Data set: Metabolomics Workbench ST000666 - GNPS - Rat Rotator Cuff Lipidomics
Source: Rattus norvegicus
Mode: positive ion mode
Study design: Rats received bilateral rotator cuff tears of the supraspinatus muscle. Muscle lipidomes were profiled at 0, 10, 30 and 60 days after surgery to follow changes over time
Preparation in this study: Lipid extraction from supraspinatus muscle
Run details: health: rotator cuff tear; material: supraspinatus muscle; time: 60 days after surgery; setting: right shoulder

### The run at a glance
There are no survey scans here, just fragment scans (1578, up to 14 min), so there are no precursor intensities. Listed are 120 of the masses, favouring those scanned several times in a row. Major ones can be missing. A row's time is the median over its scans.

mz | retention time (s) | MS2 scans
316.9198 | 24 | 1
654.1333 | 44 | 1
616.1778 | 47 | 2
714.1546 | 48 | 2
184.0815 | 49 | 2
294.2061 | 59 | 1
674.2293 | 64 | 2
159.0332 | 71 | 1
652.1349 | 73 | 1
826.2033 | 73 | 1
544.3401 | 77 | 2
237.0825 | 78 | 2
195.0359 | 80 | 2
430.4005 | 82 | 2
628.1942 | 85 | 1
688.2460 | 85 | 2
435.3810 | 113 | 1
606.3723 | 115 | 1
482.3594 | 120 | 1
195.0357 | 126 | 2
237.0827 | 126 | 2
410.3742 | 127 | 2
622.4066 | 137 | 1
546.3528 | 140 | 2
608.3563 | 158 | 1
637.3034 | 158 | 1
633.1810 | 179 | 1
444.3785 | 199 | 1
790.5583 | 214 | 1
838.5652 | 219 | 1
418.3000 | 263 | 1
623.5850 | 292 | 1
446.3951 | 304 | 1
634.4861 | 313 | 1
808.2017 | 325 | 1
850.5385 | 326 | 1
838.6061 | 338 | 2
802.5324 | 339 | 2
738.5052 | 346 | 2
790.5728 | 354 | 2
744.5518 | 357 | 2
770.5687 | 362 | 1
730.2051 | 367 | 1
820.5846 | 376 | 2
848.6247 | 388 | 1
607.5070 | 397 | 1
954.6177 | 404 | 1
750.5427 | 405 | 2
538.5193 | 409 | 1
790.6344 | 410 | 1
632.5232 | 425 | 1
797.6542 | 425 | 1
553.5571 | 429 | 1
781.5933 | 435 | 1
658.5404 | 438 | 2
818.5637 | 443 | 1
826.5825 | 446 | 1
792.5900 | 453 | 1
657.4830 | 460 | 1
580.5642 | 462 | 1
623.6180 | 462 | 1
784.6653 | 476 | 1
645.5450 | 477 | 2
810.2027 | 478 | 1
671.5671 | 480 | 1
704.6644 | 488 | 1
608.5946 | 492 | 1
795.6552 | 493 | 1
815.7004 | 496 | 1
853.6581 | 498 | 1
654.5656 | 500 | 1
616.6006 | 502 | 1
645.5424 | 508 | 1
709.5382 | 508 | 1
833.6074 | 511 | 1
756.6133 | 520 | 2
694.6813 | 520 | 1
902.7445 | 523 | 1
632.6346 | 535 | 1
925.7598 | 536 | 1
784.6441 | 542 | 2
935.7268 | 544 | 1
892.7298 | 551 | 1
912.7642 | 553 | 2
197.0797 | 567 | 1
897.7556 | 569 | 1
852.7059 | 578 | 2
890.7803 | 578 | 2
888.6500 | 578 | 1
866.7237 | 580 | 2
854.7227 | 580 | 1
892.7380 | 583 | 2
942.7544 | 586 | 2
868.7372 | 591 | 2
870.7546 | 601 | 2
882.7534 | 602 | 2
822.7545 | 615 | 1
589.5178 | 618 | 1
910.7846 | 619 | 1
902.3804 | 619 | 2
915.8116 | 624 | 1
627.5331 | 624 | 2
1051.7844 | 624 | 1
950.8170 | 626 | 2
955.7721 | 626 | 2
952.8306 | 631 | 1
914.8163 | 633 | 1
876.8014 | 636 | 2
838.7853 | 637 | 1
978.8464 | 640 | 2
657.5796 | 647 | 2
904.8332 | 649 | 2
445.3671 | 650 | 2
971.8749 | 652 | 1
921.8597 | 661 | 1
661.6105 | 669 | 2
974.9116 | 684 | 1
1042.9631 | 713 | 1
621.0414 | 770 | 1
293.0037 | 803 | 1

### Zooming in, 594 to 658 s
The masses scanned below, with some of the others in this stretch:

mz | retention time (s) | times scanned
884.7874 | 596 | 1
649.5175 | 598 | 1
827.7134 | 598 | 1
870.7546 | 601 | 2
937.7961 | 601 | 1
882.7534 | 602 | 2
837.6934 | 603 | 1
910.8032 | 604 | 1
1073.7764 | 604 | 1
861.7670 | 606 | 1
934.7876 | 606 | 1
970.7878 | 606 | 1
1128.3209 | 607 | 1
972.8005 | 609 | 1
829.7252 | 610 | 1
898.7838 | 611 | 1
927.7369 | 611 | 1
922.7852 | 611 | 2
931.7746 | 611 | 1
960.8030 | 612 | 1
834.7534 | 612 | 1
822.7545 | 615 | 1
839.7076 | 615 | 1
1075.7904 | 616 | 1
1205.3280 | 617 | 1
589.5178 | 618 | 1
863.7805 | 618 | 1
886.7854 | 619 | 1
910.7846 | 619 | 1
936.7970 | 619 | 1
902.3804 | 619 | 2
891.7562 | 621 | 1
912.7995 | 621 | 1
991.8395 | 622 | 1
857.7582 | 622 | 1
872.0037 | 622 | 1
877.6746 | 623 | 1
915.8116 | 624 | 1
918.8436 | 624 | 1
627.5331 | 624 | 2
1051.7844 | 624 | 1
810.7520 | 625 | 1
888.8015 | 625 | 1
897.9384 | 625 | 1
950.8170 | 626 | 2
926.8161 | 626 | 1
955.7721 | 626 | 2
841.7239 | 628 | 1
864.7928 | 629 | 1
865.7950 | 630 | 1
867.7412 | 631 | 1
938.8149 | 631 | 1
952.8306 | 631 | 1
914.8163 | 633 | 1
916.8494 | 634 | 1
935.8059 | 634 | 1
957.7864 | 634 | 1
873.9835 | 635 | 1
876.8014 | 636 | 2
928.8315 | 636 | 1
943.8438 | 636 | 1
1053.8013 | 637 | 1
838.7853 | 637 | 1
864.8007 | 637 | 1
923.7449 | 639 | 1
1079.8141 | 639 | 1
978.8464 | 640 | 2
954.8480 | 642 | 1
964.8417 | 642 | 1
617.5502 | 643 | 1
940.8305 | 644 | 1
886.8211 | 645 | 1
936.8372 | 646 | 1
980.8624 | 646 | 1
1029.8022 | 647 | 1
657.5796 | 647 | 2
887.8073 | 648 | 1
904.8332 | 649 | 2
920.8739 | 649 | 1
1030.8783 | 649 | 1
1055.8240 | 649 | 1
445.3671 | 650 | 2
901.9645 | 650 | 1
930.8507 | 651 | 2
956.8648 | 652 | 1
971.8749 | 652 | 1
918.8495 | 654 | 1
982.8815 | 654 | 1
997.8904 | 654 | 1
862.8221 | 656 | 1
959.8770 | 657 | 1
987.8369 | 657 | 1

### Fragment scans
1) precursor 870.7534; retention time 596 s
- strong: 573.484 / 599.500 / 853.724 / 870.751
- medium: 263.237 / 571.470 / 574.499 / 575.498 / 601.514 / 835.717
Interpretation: triacylglycerol; TG 52:5; C55H96O6; [M+NH4]+.
Fragment ions:
- 263.237 = C18H31O+
- 571.470 = C37H63O4+
- 574.499 = C37H66O4+•
- 835.717 = C55H95O5+ (loss of H2O + NH3)
- 853.724 = C55H97O6+ (loss of NH3)
- 870.751 = precursor

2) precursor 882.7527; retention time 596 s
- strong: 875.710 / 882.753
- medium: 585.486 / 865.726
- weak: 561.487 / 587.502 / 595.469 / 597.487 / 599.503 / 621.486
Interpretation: The ion is C56H100NO6+. A better scan would help confirm this.

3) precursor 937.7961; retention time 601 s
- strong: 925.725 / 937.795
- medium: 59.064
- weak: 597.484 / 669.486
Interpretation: Ion formula probably C59H105N2O6+. This ion alone may not settle the call.

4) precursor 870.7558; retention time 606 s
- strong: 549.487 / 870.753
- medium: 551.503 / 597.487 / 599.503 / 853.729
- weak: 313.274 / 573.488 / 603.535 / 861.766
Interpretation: Level 3: TG 52:5 | C55H96O6 | [M+NH4]+.
Fragment ions:
- 313.274 = C19H37O3+
- 549.487 = C35H65O4+
- 551.503 = C35H67O4+
- 573.488 = C37H65O4+
- 597.487 = C39H65O4+
- 599.503 = C39H67O4+
- 603.535 = C39H71O4+
- 853.729 = C55H97O6+ (loss of NH3)
- 870.753 = precursor

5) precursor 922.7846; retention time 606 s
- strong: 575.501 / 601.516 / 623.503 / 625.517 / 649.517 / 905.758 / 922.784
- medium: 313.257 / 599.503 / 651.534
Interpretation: Lipid: TG 56:7 (C59H100O6, [M+NH4]+).
Fragment ions:
- 575.501 = C37H67O4+
- 599.503 = C39H67O4+
- 601.516 = C39H69O4+
- 623.503 = C41H67O4+
- 625.517 = C41H69O4+
- 649.517 = C43H69O4+
- 651.534 = C43H71O4+
- 905.758 = C59H101O6+ (loss of NH3)
- 922.784 = precursor

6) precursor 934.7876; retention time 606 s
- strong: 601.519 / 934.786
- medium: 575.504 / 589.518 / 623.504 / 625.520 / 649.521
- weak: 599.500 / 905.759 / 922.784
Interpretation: Level 3: TG 57:8 | C60H100O6 | [M+NH4]+.
Fragment ions:
- 575.504 = C37H67O4+
- 589.518 = C38H69O4+
- 601.519 = C39H69O4+
- 623.504 = C41H67O4+
- 625.520 = C41H69O4+
- 649.521 = C43H69O4+
- 905.759 = C59H101O6+ (loss of CH3N)
- 934.786 = precursor

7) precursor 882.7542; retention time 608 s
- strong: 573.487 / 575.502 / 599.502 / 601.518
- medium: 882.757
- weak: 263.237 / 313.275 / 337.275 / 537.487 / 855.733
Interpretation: Likely formula C56H96O6 ([M+NH4]+, ion C56H100NO6+).
Fragment ions:
- 263.237 = C18H31O+
- 537.487 = C34H65O4+
- 573.487 = C37H65O4+
- 575.502 = C37H67O4+
- 599.502 = C39H67O4+
- 601.518 = C39H69O4+
- 882.757 = precursor

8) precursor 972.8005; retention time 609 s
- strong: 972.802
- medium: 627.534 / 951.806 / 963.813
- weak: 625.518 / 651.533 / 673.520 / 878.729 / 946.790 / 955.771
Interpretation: triacylglycerol; TG 60:10; C63H102O6; [M+NH4]+. Only the total of carbons and double bonds is known.
Fragment ions:
- 625.518 = C41H69O4+
- 627.534 = C41H71O4+
- 651.533 = C43H71O4+
- 673.520 = C45H69O4+
- 946.790 = C61H104NO6+ (loss of C2H2)
- 955.771 = C63H103O6+ (loss of NH3)
- 972.802 = precursor

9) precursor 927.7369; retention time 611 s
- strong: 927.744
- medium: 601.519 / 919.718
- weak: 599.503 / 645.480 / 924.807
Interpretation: Appears at about the same time as scan 5, and the two masses fit one molecule, C59H100O6, as [M+NH4]+ there and [M+Na]+ here. The ion is then C59H100NaO6+.

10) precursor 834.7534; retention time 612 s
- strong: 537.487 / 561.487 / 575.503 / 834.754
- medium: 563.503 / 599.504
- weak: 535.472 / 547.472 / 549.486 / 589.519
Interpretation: Level 3: TG 49:2 | C52H96O6 | [M+NH4]+. Only the total of carbons and double bonds is known.
Fragment ions:
- 535.472 = C34H63O4+
- 537.487 = C34H65O4+
- 547.472 = C35H63O4+
- 549.486 = C35H65O4+
- 561.487 = C36H65O4+
- 563.503 = C36H67O4+
- 575.503 = C37H67O4+
- 589.519 = C38H69O4+
- 834.754 = precursor

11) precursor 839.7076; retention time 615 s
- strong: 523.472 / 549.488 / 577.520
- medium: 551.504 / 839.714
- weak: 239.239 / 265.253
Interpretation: Appears at about the same time as scan 10, and together they fit one molecule, C52H96O6, as [M+NH4]+ there and [M+Na]+ here. The ion is then C52H96NaO6+.

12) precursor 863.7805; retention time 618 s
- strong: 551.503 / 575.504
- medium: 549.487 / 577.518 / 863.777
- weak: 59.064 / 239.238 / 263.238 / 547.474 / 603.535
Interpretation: The ion is C53H103N2O6+. This ion alone may not settle the call.
Fragment ions:
- 239.238 = C16H31O+
- 549.487 = C35H65O4+
- 551.503 = C35H67O4+
- 575.504 = C37H67O4+
- 603.535 = C39H71O4+
- 863.777 = precursor

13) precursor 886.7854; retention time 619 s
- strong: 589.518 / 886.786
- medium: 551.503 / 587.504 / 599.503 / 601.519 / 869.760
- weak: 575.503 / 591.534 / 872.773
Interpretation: The ion is C56H104NO6+.
Fragment ions:
- 551.503 = C35H67O4+
- 575.503 = C37H67O4+
- 587.504 = C38H67O4+
- 589.518 = C38H69O4+
- 591.534 = C38H71O4+
- 599.503 = C39H67O4+
- 601.519 = C39H69O4+
- 869.760 = C56H101O6+ (loss of NH3)
- 872.773 = C55H102NO6+ (loss of CH2)
- 886.786 = precursor

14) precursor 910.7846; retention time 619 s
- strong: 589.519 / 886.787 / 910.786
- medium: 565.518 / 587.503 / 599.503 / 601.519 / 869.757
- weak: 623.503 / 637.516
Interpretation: The ion is C58H104NO6+. Class: Glycerolipids.
Fragment ions:
- 565.518 = C36H69O4+
- 587.503 = C38H67O4+
- 589.519 = C38H69O4+
- 599.503 = C39H67O4+
- 601.519 = C39H69O4+
- 623.503 = C41H67O4+
- 869.757 = C56H101O6+ (loss of C2H3N)
- 910.786 = precursor

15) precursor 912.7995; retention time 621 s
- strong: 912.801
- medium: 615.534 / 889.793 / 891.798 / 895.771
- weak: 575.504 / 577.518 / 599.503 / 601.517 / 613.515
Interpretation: [M+NH4]+ of TG 55:5, C58H102O6 (rule-based lipid annotation). Only the total of carbons and double bonds is known.
Fragment ions:
- 575.504 = C37H67O4+
- 577.518 = C37H69O4+
- 599.503 = C39H67O4+
- 601.517 = C39H69O4+
- 615.534 = C40H71O4+
- 895.771 = C58H103O6+ (loss of NH3)
- 912.801 = precursor

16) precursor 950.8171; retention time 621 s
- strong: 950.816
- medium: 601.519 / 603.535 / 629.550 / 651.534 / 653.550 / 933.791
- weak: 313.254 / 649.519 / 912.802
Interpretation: The ion is C61H108NO6+.
Fragment ions:
- 313.254 = C22H33O+
- 601.519 = C39H69O4+
- 603.535 = C39H71O4+
- 629.550 = C41H73O4+
- 649.519 = C43H69O4+
- 651.534 = C43H71O4+
- 653.550 = C43H73O4+
- 912.802 = C58H106NO6+ (loss of C3H2)
- 933.791 = C61H105O6+ (loss of NH3)
- 950.816 = precursor

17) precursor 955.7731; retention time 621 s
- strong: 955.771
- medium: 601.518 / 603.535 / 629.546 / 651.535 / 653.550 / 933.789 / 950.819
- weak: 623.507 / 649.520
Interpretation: Ion formula probably C61H104NaO6+.
Fragment ions:
- 623.507 = C41H67O4+
- 629.546 = C39H74NaO4+
- 955.771 = precursor

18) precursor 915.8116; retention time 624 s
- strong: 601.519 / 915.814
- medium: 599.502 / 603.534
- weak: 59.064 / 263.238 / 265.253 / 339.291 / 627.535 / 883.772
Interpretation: The ion is C57H107N2O6+. This ion alone may not settle the call.
Fragment ions:
- 263.238 = C18H31O+
- 265.253 = C18H33O+
- 339.291 = C21H39O3+
- 627.535 = C41H71O4+
- 915.814 = precursor

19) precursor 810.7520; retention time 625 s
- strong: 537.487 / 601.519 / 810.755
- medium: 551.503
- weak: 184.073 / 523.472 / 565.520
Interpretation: Level 3: TG 47:0 | C50H96O6 | [M+NH4]+.
Fragment ions:
- 537.487 = C34H65O4+
- 551.503 = C35H67O4+
- 810.755 = precursor

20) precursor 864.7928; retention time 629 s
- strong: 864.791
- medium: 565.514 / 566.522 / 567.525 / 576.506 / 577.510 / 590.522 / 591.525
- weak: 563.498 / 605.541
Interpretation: The ion is C54H104NO6+. The selected precursor is its M+2 isotope peak.

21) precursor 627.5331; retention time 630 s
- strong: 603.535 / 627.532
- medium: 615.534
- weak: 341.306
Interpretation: Reads as inorganic or metal-containing ion.

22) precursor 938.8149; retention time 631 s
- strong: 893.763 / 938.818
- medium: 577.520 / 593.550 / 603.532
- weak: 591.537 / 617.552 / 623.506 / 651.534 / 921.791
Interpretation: Level 3: TG 57:6 | C60H104O6 | [M+NH4]+.
Fragment ions:
- 577.520 = C37H69O4+
- 591.537 = C38H71O4+
- 593.550 = C38H73O4+
- 603.532 = C39H71O4+
- 617.552 = C40H73O4+
- 623.506 = C41H67O4+
- 651.534 = C43H71O4+
- 893.763 = C58H101O6+ (loss of C2H7N)
- 921.791 = C60H105O6+ (loss of NH3)
- 938.818 = precursor

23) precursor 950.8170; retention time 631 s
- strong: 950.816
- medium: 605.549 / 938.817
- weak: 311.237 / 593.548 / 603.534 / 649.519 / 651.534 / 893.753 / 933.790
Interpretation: The ion is C61H108NO6+.
Fragment ions:
- 311.237 = C22H31O+
- 593.548 = C38H73O4+
- 603.534 = C39H71O4+
- 605.549 = C39H73O4+
- 649.519 = C43H69O4+
- 651.534 = C43H71O4+
- 933.790 = C61H105O6+ (loss of NH3)
- 950.816 = precursor

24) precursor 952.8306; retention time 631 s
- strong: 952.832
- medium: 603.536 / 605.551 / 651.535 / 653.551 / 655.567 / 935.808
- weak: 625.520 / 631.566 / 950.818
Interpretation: The ion is C61H110NO6+.
Fragment ions:
- 603.536 = C39H71O4+
- 605.551 = C39H73O4+
- 625.520 = C41H69O4+
- 631.566 = C41H75O4+
- 651.535 = C43H71O4+
- 653.551 = C43H73O4+
- 655.567 = C43H75O4+
- 935.808 = C61H107O6+ (loss of NH3)
- 952.832 = precursor

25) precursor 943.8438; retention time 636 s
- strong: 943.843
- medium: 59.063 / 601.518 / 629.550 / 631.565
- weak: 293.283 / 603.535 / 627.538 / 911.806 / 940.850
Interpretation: The ion is C59H111N2O6+. This ion alone may not settle the call.
Fragment ions:
- 293.283 = C20H37O+
- 603.535 = C39H71O4+
- 627.538 = C41H71O4+
- 943.843 = precursor

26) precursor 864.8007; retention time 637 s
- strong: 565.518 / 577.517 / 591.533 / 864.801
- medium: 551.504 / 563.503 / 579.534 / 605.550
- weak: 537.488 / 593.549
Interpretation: [M+NH4]+ of TG 51:1, C54H102O6 (rule-based lipid annotation).
Fragment ions:
- 537.488 = C34H65O4+
- 551.504 = C35H67O4+
- 563.503 = C36H67O4+
- 565.518 = C36H69O4+
- 577.517 = C37H69O4+
- 579.534 = C37H71O4+
- 591.533 = C38H71O4+
- 593.549 = C38H73O4+
- 605.550 = C39H73O4+
- 864.801 = precursor

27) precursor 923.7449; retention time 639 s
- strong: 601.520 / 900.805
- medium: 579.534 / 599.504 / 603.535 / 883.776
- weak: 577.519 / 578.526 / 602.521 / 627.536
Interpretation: The ion is C57H104KO6+. Class: Glycerolipids.
Fragment ions:
- 579.534 = C37H71O4+
- 599.504 = C39H67O4+
- 601.520 = C39H69O4+
- 603.535 = C39H71O4+
- 627.536 = C41H71O4+
- 883.776 = C57H103O6+ (loss of HK)

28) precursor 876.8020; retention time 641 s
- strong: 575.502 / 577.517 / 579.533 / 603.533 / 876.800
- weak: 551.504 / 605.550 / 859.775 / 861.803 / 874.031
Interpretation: triacylglycerol; TG 52:2; C55H102O6; [M+NH4]+.
Fragment ions:
- 575.502 = C37H67O4+
- 577.517 = C37H69O4+
- 579.533 = C37H71O4+
- 603.533 = C39H71O4+
- 605.550 = C39H73O4+
- 859.775 = C55H103O6+ (loss of NH3)
- 876.800 = precursor

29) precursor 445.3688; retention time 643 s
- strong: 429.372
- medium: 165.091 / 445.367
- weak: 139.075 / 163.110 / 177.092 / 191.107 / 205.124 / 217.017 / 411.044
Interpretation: Ion formula probably C29H49O3+. A better scan would help confirm this.

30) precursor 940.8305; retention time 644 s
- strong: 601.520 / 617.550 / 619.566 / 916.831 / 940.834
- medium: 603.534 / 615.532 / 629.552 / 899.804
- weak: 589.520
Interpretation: Likely formula C60H106O6 ([M+NH4]+, ion C60H110NO6+). Class: Glycerolipids.
Fragment ions:
- 589.520 = C38H69O4+
- 601.520 = C39H69O4+
- 603.534 = C39H71O4+
- 615.532 = C40H71O4+
- 617.550 = C40H73O4+
- 619.566 = C40H75O4+
- 629.552 = C41H73O4+
- 899.804 = C58H107O6+ (loss of C2H3N)
- 940.834 = precursor

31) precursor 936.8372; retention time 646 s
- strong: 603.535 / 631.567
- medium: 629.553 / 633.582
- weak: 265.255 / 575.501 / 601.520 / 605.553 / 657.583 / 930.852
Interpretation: Ion formula probably C61H110NO5+. This ion alone may not settle the call.
Fragment ions:
- 603.535 = C39H71O4+
- 629.553 = C41H73O4+
- 631.567 = C41H75O4+
- 633.582 = C41H77O4+

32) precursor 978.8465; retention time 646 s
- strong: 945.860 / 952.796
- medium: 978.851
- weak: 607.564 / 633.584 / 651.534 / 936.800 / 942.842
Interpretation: The ion is C63H112NO6+.

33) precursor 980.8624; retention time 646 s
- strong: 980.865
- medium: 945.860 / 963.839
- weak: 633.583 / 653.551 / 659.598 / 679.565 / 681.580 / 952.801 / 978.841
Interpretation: Level 3: TG 60:6 | C63H110O6 | [M+NH4]+. Only the total of carbons and double bonds is known.
Fragment ions:
- 633.583 = C41H77O4+
- 653.551 = C43H73O4+
- 659.598 = C43H79O4+
- 679.565 = C45H75O4+
- 681.580 = C45H77O4+
- 963.839 = C63H111O6+ (loss of NH3)
- 980.865 = precursor

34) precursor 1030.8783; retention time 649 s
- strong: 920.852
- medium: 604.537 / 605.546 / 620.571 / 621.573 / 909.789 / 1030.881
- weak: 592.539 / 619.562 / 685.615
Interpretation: Ion formula probably C67H116NO6+.
Fragment ions:
- 685.615 = C45H81O4+
- 909.789 = C59H105O6+ (loss of C8H11N)
- 920.852 = C62H112O4+•
- 1030.881 = precursor

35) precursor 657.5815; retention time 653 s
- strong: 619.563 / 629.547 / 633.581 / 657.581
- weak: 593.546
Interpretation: Reads as inorganic or metal-containing ion.

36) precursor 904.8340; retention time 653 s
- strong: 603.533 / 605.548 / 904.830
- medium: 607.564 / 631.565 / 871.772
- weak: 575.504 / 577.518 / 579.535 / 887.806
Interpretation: Level 3: TG 54:2 | C57H106O6 | [M+NH4]+.
Fragment ions:
- 575.504 = C37H67O4+
- 577.518 = C37H69O4+
- 603.533 = C39H71O4+
- 605.548 = C39H73O4+
- 607.564 = C39H75O4+
- 631.565 = C41H75O4+
- 887.806 = C57H107O6+ (loss of NH3)
- 904.830 = precursor

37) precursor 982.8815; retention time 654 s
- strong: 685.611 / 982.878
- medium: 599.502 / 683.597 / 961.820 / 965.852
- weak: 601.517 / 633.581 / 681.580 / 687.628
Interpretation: [M+NH4]+ of TG 60:5, C63H112O6 (rule-based lipid annotation).
Fragment ions:
- 599.502 = C39H67O4+
- 601.517 = C39H69O4+
- 633.581 = C41H77O4+
- 681.580 = C45H77O4+
- 683.597 = C45H79O4+
- 685.611 = C45H81O4+
- 687.628 = C45H83O4+
- 965.852 = C63H113O6+ (loss of NH3)
- 982.878 = precursor

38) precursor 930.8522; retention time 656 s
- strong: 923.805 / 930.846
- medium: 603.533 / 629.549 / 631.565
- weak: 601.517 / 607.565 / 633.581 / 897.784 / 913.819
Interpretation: [M+NH4]+ of TG 56:3, C59H108O6 (rule-based lipid annotation).
Fragment ions:
- 601.517 = C39H69O4+
- 603.533 = C39H71O4+
- 607.565 = C39H75O4+
- 629.549 = C41H73O4+
- 631.565 = C41H75O4+
- 633.581 = C41H77O4+
- 913.819 = C59H109O6+ (loss of NH3)
- 930.846 = precursor

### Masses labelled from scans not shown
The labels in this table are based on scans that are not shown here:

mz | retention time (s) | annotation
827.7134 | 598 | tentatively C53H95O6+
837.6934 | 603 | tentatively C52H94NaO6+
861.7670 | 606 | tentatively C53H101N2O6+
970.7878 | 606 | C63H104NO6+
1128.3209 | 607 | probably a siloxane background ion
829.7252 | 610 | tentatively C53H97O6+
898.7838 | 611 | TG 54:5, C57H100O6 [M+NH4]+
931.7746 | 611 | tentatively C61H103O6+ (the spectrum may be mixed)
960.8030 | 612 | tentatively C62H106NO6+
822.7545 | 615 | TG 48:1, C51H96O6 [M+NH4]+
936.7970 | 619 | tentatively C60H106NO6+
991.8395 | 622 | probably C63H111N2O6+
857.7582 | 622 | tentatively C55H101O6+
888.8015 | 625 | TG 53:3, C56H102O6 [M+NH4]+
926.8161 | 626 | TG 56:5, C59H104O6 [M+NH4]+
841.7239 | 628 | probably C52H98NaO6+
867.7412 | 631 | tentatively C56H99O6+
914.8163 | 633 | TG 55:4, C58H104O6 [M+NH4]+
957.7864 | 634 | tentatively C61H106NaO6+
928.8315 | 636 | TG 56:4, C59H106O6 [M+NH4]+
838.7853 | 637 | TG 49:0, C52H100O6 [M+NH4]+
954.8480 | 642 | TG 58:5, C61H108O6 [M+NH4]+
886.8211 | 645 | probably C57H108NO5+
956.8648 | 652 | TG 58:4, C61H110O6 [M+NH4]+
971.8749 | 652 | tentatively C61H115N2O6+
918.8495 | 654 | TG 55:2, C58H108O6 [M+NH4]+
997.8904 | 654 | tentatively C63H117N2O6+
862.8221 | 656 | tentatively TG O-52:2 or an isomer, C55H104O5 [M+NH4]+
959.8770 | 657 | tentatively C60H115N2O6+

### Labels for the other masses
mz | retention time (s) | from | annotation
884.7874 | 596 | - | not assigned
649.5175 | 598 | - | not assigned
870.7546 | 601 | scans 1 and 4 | TG 52:5, C55H96O6 [M+NH4]+
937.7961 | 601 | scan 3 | tentatively C59H105N2O6+
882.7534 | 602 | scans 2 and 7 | probably C56H96O6 [M+NH4]+
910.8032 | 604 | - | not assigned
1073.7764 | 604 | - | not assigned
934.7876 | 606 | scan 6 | TG 57:8, C60H100O6 [M+NH4]+
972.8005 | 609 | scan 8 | TG 60:10, C63H102O6 [M+NH4]+
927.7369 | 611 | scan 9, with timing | probably [M+Na]+ of the molecule that gives 922.7852 (TG 56:7)
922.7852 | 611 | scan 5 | TG 56:7, C59H100O6 [M+NH4]+
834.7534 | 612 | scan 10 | TG 49:2, C52H96O6 [M+NH4]+
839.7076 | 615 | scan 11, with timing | probably [M+Na]+ of the molecule that gives 834.7534 (TG 49:2)
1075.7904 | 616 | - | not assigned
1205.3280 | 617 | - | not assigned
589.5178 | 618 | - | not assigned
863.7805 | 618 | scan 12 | probably C53H103N2O6+
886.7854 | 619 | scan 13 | C56H104NO6+
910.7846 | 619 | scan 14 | C58H104NO6+
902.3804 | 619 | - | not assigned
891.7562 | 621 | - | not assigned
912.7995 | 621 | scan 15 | TG 55:5, C58H102O6 [M+NH4]+
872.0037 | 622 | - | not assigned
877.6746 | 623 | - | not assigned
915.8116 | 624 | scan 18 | probably C57H107N2O6+
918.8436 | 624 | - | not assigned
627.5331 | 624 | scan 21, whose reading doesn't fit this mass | not assigned
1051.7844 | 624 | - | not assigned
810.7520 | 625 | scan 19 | TG 47:0, C50H96O6 [M+NH4]+
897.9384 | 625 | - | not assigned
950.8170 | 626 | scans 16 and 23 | C61H108NO6+
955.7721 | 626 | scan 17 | tentatively C61H104NaO6+
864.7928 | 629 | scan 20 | perhaps an isotope peak of C54H104NO6+
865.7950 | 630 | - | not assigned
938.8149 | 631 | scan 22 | TG 57:6, C60H104O6 [M+NH4]+
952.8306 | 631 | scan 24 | C61H110NO6+
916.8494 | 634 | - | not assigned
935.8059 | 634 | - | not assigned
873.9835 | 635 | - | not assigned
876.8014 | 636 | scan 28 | TG 52:2, C55H102O6 [M+NH4]+
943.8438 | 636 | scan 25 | probably C59H111N2O6+
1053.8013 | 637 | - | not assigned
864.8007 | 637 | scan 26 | TG 51:1, C54H102O6 [M+NH4]+
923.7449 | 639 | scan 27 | C57H104KO6+
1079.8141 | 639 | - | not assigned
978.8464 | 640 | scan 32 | probably C63H112NO6+
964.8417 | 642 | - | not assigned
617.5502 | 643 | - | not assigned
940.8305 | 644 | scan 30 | probably C60H106O6 [M+NH4]+
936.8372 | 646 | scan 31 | tentatively C61H110NO5+
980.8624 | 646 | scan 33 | TG 60:6, C63H110O6 [M+NH4]+
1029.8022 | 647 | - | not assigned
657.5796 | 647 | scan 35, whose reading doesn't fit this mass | not assigned
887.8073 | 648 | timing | probably [M+H]+ of the molecule that gives 904.8332 (TG 54:2)
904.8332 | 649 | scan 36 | TG 54:2, C57H106O6 [M+NH4]+
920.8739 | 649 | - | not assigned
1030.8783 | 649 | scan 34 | tentatively C67H116NO6+
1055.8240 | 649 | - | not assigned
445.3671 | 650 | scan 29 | tentatively C29H49O3+
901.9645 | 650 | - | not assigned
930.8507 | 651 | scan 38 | TG 56:3, C59H108O6 [M+NH4]+
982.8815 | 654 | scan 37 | TG 60:5, C63H112O6 [M+NH4]+
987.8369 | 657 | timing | probably [M+Na]+ of the molecule that gives 982.8815 (TG 60:5)

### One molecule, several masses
- At 611 s, 2 masses probably come from one molecule, TG 56:7 (C59H100O6): 922.7852 [M+NH4]+ and 927.7369 [M+Na]+.
- At 612 s, 2 masses probably come from one molecule, TG 49:2 (C52H96O6): 834.7534 [M+NH4]+ and 839.7076 [M+Na]+.
- At 649 s, 2 masses probably come from one molecule, TG 54:2 (C57H106O6): 904.8332 [M+NH4]+ and 887.8073 [M+H]+.
- At 654 s, 2 masses probably come from one molecule, TG 60:5 (C63H112O6): 982.8815 [M+NH4]+ and 987.8369 [M+Na]+.